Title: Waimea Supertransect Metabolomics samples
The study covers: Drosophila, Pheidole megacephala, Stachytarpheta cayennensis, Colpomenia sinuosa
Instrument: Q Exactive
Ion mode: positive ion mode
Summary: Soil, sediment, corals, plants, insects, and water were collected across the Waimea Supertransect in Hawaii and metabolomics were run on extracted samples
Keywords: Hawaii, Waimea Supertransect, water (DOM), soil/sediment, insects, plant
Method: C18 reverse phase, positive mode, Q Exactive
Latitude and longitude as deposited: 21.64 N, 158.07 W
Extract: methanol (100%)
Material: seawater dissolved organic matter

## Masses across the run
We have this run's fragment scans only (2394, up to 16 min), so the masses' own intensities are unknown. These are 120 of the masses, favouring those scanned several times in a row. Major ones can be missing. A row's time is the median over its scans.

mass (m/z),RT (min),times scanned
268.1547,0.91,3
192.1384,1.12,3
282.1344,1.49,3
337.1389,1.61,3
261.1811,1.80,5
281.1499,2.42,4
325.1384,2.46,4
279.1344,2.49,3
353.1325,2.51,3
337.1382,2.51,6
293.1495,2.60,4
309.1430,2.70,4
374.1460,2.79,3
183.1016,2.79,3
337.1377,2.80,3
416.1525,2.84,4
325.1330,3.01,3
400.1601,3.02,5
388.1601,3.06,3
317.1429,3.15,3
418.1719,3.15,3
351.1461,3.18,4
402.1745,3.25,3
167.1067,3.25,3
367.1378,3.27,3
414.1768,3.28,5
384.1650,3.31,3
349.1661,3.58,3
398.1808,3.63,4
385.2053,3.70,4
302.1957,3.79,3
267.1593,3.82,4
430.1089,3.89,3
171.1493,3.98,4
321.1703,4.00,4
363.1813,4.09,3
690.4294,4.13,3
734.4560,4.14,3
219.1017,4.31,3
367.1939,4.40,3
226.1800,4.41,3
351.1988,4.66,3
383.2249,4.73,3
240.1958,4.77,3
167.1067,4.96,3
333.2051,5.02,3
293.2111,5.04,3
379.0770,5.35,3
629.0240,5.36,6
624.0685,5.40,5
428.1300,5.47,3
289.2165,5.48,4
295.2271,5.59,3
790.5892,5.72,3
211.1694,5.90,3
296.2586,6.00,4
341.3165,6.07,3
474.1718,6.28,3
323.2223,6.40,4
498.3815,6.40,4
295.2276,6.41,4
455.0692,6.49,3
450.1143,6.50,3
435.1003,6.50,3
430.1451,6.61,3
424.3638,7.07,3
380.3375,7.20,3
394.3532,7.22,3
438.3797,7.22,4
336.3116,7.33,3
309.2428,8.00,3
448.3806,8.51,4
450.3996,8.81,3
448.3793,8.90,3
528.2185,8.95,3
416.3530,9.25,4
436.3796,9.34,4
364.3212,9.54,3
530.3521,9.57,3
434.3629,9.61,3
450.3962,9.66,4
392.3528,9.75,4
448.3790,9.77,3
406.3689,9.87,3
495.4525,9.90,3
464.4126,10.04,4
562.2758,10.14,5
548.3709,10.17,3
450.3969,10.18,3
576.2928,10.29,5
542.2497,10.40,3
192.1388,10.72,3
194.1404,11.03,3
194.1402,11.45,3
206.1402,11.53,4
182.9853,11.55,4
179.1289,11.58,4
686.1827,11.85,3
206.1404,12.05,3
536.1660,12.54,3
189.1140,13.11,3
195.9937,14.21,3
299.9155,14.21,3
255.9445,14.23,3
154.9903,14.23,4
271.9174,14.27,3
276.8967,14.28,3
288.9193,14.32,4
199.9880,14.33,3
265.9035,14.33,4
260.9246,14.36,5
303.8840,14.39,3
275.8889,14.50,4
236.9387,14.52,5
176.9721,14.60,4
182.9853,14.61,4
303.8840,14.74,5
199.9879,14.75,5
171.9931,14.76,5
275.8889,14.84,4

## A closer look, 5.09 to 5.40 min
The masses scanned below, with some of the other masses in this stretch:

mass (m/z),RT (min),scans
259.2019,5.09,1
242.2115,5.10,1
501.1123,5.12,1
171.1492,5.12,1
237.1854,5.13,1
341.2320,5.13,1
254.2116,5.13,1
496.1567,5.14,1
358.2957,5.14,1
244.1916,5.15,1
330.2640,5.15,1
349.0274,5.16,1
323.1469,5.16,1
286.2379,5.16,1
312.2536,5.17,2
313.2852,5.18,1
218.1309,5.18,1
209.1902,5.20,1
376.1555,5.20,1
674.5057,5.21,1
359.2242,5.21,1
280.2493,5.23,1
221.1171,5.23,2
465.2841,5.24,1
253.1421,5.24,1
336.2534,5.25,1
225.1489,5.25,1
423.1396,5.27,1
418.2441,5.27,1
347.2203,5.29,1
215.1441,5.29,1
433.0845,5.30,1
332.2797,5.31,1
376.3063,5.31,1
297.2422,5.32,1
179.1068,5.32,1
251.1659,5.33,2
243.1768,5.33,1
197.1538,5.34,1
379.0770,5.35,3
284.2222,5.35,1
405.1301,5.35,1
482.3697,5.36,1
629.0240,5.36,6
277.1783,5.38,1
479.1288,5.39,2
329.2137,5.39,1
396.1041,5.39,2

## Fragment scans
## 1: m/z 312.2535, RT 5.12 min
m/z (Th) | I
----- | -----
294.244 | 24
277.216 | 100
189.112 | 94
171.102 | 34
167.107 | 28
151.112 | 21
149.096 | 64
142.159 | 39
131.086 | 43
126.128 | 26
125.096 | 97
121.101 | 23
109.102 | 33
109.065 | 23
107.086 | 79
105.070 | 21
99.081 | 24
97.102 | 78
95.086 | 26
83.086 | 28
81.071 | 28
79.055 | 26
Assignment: Neutral losses: H2O to 294.244, H2O + NH3 to 277.216. Ion formula probably C18H34NO3+. This ion alone may not settle the call. Confidence 0.65.

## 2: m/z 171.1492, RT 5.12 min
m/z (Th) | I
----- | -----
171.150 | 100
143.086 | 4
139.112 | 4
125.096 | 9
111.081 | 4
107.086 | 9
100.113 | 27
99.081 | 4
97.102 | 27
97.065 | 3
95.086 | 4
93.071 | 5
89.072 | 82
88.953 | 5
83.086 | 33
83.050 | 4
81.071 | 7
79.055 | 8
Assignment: Assigned product ions: 97.102 C7H13+, 89.072 C3H9N2O+, 83.086 C6H11+. Likely formula C9H18N2O ([M+H]+, ion C9H19N2O+). Confidence 0.95.

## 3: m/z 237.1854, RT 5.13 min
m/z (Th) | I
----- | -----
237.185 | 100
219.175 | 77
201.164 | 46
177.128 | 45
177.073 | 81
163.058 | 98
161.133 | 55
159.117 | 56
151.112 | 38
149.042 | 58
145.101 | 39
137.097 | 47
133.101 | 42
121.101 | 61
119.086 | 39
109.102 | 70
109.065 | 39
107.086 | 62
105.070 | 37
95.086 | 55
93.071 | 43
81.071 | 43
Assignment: Neutral losses: H2O to 219.175, 2 H2O to 201.164. Fragments with one fitting formula: 161.133 C12H17+, 121.101 C9H13+, 109.102 C8H13+, 107.086 C8H11+, 95.086 C7H11+. No formula scored well. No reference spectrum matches.

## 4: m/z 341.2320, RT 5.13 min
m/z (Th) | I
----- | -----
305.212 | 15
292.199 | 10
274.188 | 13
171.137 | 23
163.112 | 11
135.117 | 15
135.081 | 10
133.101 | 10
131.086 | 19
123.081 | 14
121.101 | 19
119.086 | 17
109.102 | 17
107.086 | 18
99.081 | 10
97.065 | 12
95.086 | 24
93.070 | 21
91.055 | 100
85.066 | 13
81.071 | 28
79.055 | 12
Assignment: Ion formula probably C19H33O5+. Confidence 0.82.

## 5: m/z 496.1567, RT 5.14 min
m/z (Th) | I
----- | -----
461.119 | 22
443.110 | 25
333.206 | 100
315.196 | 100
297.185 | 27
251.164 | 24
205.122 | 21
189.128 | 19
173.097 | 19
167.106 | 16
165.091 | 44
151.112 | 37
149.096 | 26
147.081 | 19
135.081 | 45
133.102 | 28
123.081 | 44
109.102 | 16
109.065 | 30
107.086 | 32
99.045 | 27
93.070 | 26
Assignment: Fragments with one fitting formula: 133.102 C10H13+, 123.081 C8H11O+, 109.065 C7H9O+, 107.086 C8H11+, 99.045 C5H7O2+. No formula scored well. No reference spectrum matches.

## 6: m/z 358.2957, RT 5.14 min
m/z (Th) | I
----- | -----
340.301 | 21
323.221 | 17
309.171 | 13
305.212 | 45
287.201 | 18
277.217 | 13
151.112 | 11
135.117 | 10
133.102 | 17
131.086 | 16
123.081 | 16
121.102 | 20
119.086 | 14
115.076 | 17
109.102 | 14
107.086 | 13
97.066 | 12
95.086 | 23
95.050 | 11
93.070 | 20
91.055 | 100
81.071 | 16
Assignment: Ion formula probably C20H40NO4+. This ion alone may not settle the call. Confidence 0.55.

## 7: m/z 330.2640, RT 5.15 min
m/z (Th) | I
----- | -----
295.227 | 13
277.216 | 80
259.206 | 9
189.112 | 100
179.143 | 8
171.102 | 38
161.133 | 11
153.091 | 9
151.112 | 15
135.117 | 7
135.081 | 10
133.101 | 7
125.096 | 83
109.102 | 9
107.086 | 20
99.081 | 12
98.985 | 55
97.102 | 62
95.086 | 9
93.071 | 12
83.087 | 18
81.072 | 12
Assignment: Likely formula C18H32O4 ([M+NH4]+, ion C18H36NO4+). Confidence 0.97. Class: Fatty Acyls.

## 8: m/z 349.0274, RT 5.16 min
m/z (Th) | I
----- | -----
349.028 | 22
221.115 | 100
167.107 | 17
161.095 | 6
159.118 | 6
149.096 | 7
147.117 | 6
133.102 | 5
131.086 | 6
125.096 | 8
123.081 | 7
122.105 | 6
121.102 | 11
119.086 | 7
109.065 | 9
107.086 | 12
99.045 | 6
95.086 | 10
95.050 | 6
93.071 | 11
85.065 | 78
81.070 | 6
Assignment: Fragments with one fitting formula: 121.102 C9H13+, 107.086 C8H11+, 95.086 C7H11+, 93.071 C7H9+, 85.065 C5H9O+. No formula scored well. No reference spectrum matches.

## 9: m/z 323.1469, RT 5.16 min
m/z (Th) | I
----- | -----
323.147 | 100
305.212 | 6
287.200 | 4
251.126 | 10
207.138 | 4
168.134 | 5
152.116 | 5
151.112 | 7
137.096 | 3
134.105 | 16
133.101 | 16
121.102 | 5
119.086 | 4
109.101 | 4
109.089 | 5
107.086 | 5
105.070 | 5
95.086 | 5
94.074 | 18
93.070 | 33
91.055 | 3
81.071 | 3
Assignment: Assigned product ions: 133.101 C10H13+, 93.070 C7H9+. Ion formula probably C15H24NaO6+. Confidence 0.62.

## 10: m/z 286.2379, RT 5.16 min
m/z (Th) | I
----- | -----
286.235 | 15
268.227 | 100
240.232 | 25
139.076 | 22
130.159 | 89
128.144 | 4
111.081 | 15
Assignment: Likely formula C16H31NO3 ([M+H]+, ion C16H32NO3+). Confidence 0.99. Class: Fatty Acyls.
Candidates for C16H31NO3 [M+H]+, with the chance of each: CCCCN(CCCC)C(=O)CCCCCCC(=O)O (in silico) 14% | 8-(octylamino)-8-oxooctanoic acid, CCCCCCCCNC(=O)CCCCCCC(=O)O 5% | other 81%

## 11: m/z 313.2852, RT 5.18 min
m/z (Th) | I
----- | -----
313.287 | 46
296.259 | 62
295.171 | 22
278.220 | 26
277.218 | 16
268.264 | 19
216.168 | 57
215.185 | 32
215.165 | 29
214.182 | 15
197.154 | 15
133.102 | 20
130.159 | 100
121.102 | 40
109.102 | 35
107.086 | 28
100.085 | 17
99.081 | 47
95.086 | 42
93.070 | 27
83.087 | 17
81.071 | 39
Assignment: Neutral losses: NH3 to 296.259, CH3NO to 268.264. Ion formula probably C18H37N2O2+. Confidence 0.85.

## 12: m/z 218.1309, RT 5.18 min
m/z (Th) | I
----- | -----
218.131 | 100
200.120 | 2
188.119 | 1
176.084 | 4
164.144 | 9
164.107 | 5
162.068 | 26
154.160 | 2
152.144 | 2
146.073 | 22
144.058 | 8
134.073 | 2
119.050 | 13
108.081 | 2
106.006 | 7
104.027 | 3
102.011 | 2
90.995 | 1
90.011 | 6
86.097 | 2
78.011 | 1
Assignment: Likely formula C11H20ClNO ([M+H]+, ion C11H21ClNO+). Confidence 0.91.
Candidates for C11H20ClNO [M+H]+, with the chance of each: CCCCN(C=C(Cl)C=O)CCCC (in silico) 16% | other 84%

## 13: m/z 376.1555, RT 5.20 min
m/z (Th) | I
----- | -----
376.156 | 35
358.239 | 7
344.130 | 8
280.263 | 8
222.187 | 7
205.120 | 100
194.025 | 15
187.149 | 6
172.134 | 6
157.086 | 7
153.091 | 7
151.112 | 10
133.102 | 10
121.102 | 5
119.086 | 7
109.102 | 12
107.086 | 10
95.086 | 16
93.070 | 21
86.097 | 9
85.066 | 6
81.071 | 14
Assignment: Fragments with one fitting formula: 133.102 C10H13+, 109.102 C8H13+, 95.086 C7H11+, 93.070 C7H9+, 81.071 C6H9+. No formula scored well. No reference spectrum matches.

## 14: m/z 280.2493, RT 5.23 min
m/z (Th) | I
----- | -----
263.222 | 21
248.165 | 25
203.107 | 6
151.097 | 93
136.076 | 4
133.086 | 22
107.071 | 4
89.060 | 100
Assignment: [M+NH4]+ of C14H30O4; a weak lead is 2-[2-(2-octoxyethoxy)ethoxy]ethanol, CCCCCCCCOCCOCCOCCO or something close to it. Confidence 0.52. Class: Organooxygen compounds.
Candidates for C14H30O4 [M+NH4]+, with the chance of each: 2-[2-(2-octoxyethoxy)ethoxy]ethanol, CCCCCCCCOCCOCCOCCO 43% | other 57%

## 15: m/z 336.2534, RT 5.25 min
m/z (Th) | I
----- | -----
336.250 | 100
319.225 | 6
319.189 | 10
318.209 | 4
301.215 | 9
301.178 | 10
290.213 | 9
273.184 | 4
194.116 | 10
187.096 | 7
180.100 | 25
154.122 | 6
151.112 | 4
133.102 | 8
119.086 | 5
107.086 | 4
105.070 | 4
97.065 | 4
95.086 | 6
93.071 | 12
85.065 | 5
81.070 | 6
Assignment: Neutral losses: C2H6O to 290.213. Fragments with one fitting formula: 133.102 C10H13+, 119.086 C9H11+, 95.086 C7H11+, 93.071 C7H9+, 81.070 C6H9+. No formula scored well. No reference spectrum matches.

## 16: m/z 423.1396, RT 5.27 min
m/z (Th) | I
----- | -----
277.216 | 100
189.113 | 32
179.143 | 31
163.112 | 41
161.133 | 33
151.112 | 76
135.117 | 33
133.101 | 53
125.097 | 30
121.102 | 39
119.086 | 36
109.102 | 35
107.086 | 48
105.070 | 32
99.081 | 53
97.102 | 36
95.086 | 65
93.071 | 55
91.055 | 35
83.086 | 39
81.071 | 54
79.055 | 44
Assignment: Fragments with one fitting formula: 133.101 C10H13+, 99.081 C6H11O+, 95.086 C7H11+, 93.071 C7H9+, 81.071 C6H9+. No formula scored well. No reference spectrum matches.

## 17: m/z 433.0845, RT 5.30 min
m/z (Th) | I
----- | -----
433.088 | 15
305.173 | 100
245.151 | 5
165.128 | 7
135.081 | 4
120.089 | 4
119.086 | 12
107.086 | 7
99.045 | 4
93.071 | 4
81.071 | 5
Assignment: Fragments with one fitting formula: 119.086 C9H11+, 107.086 C8H11+. No formula scored well. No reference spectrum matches.

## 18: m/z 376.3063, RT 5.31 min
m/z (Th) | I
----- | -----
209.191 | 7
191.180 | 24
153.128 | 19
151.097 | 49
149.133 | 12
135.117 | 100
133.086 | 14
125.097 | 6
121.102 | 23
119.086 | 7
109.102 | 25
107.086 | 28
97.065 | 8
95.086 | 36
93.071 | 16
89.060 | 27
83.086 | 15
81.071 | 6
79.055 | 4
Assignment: Fragment formulas: 151.097 C6H15O4+, 135.117 C10H15+, 95.086 C7H11+. Likely formula C20H38O5 ([M+NH4]+, ion C20H42NO5+). Confidence 0.89.

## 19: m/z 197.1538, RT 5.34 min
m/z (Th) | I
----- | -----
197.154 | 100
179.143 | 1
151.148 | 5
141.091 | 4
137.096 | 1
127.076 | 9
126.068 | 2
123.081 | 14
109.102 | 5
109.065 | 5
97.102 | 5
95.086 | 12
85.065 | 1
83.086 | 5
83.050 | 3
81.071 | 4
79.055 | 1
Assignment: Fragment formulas: 127.076 C7H11O2+, 123.081 C8H11O+, 95.086 C7H11+. The ion is C12H21O2+. Confidence 1.00.

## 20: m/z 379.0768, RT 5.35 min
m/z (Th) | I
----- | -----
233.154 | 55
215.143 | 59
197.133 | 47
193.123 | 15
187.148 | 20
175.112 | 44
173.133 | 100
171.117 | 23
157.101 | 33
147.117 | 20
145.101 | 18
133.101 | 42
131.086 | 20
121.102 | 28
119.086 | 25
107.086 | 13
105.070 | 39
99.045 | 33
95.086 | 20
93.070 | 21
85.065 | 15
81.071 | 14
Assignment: Fragments with one fitting formula: 173.133 C13H17+, 157.101 C12H13+, 133.101 C10H13+, 105.070 C8H9+, 99.045 C5H7O2+. Formula candidates: C16H20BrN4O2+ 0.49. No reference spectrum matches.

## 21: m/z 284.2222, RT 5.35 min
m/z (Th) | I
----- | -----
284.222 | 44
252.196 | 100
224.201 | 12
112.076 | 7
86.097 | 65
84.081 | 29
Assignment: Likely formula C16H29NO3 ([M+H]+, ion C16H30NO3+). Confidence 0.94.
Candidates for C16H29NO3 [M+H]+, with the chance of each: O=C(O)CCCCCCCCCC(=O)N1CCCCC1 (in silico) 16% | other 84%

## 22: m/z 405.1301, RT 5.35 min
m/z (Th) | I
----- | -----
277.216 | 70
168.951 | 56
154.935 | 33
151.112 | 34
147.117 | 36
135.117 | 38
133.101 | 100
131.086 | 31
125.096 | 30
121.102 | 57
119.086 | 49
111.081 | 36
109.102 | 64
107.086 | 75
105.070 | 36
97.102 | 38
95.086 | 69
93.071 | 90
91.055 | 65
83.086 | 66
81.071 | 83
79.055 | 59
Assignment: Fragments with one fitting formula: 133.101 C10H13+, 107.086 C8H11+, 95.086 C7H11+, 93.071 C7H9+, 81.071 C6H9+. No formula scored well. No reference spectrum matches.

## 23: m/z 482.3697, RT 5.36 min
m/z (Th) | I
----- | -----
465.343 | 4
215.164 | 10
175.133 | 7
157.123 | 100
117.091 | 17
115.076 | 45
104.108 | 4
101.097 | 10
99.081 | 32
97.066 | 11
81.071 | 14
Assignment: Fragments: 157.123 C9H17O2+, 117.091 C6H13O2+, 115.076 C6H11O2+, 99.081 C6H11O+. Likely formula C24H48O8 ([M+NH4]+, ion C24H52NO8+). Confidence 0.97.
Candidates for C24H48O8 [M+NH4]+, with the chance of each: C=CCOCC(C)OCC(C)OCC(C)OCC(C)OCC(C)OCC(C)OCC(C)O (in silico) 16% | 1,5,9,13,17,21,25,29-octaoxacyclodotriacontane, C1COCCCOCCCOCCCOCCCOCCCOCCCOCCCOC1 5% | CCC(C)(C)C(=O)OCCCOCCCOCCCOCCCOCCCOCCCO 5% | other 74%

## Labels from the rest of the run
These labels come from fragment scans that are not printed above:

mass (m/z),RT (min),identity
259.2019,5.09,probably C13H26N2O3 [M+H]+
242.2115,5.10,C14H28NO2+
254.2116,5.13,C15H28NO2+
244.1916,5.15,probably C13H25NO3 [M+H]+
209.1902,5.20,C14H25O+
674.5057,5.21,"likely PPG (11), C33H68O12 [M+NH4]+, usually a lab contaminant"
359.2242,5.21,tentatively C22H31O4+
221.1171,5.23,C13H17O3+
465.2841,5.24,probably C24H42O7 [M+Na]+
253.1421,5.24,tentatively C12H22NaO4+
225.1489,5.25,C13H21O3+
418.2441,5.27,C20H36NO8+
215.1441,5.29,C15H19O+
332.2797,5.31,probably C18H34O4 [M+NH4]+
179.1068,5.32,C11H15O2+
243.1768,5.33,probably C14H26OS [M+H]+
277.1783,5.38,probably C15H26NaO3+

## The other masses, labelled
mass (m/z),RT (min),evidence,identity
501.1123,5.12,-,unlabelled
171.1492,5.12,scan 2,probably C9H18N2O [M+H]+
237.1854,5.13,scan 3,unlabelled
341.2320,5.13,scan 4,tentatively C19H33O5+
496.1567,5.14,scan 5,unlabelled
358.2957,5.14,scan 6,tentatively C20H40NO4+
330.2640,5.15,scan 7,probably C18H32O4 [M+NH4]+
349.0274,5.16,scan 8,unlabelled
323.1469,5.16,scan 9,tentatively C15H24NaO6+
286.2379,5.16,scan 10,probably C16H31NO3 [M+H]+
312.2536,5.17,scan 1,tentatively C18H34NO3+
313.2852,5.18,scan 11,tentatively C18H37N2O2+
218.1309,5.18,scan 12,probably C11H20ClNO [M+H]+
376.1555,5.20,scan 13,unlabelled
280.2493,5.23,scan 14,"tentatively 2-[2-(2-octoxyethoxy)ethoxy]ethanol or an isomer, C14H30O4 [M+NH4]+, usually a lab contaminant"
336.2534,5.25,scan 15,unlabelled
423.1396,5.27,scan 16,unlabelled
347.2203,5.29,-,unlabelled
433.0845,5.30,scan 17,unlabelled
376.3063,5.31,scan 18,probably C20H38O5 [M+NH4]+
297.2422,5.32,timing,probably [M+H-H2O]+ of the molecule that gives 332.2797 (C18H34O4)
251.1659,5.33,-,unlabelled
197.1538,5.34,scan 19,C12H21O2+
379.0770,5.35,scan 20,unlabelled
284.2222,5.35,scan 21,probably C16H29NO3 [M+H]+
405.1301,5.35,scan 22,unlabelled
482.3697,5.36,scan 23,probably C24H48O8 [M+NH4]+
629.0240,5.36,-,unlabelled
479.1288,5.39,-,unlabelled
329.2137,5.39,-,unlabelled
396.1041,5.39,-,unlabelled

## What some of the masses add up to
- At 5.31 min, 2 masses probably come from one molecule, C18H34O4: 332.2797 [M+NH4]+ and 297.2422 [M+H-H2O]+.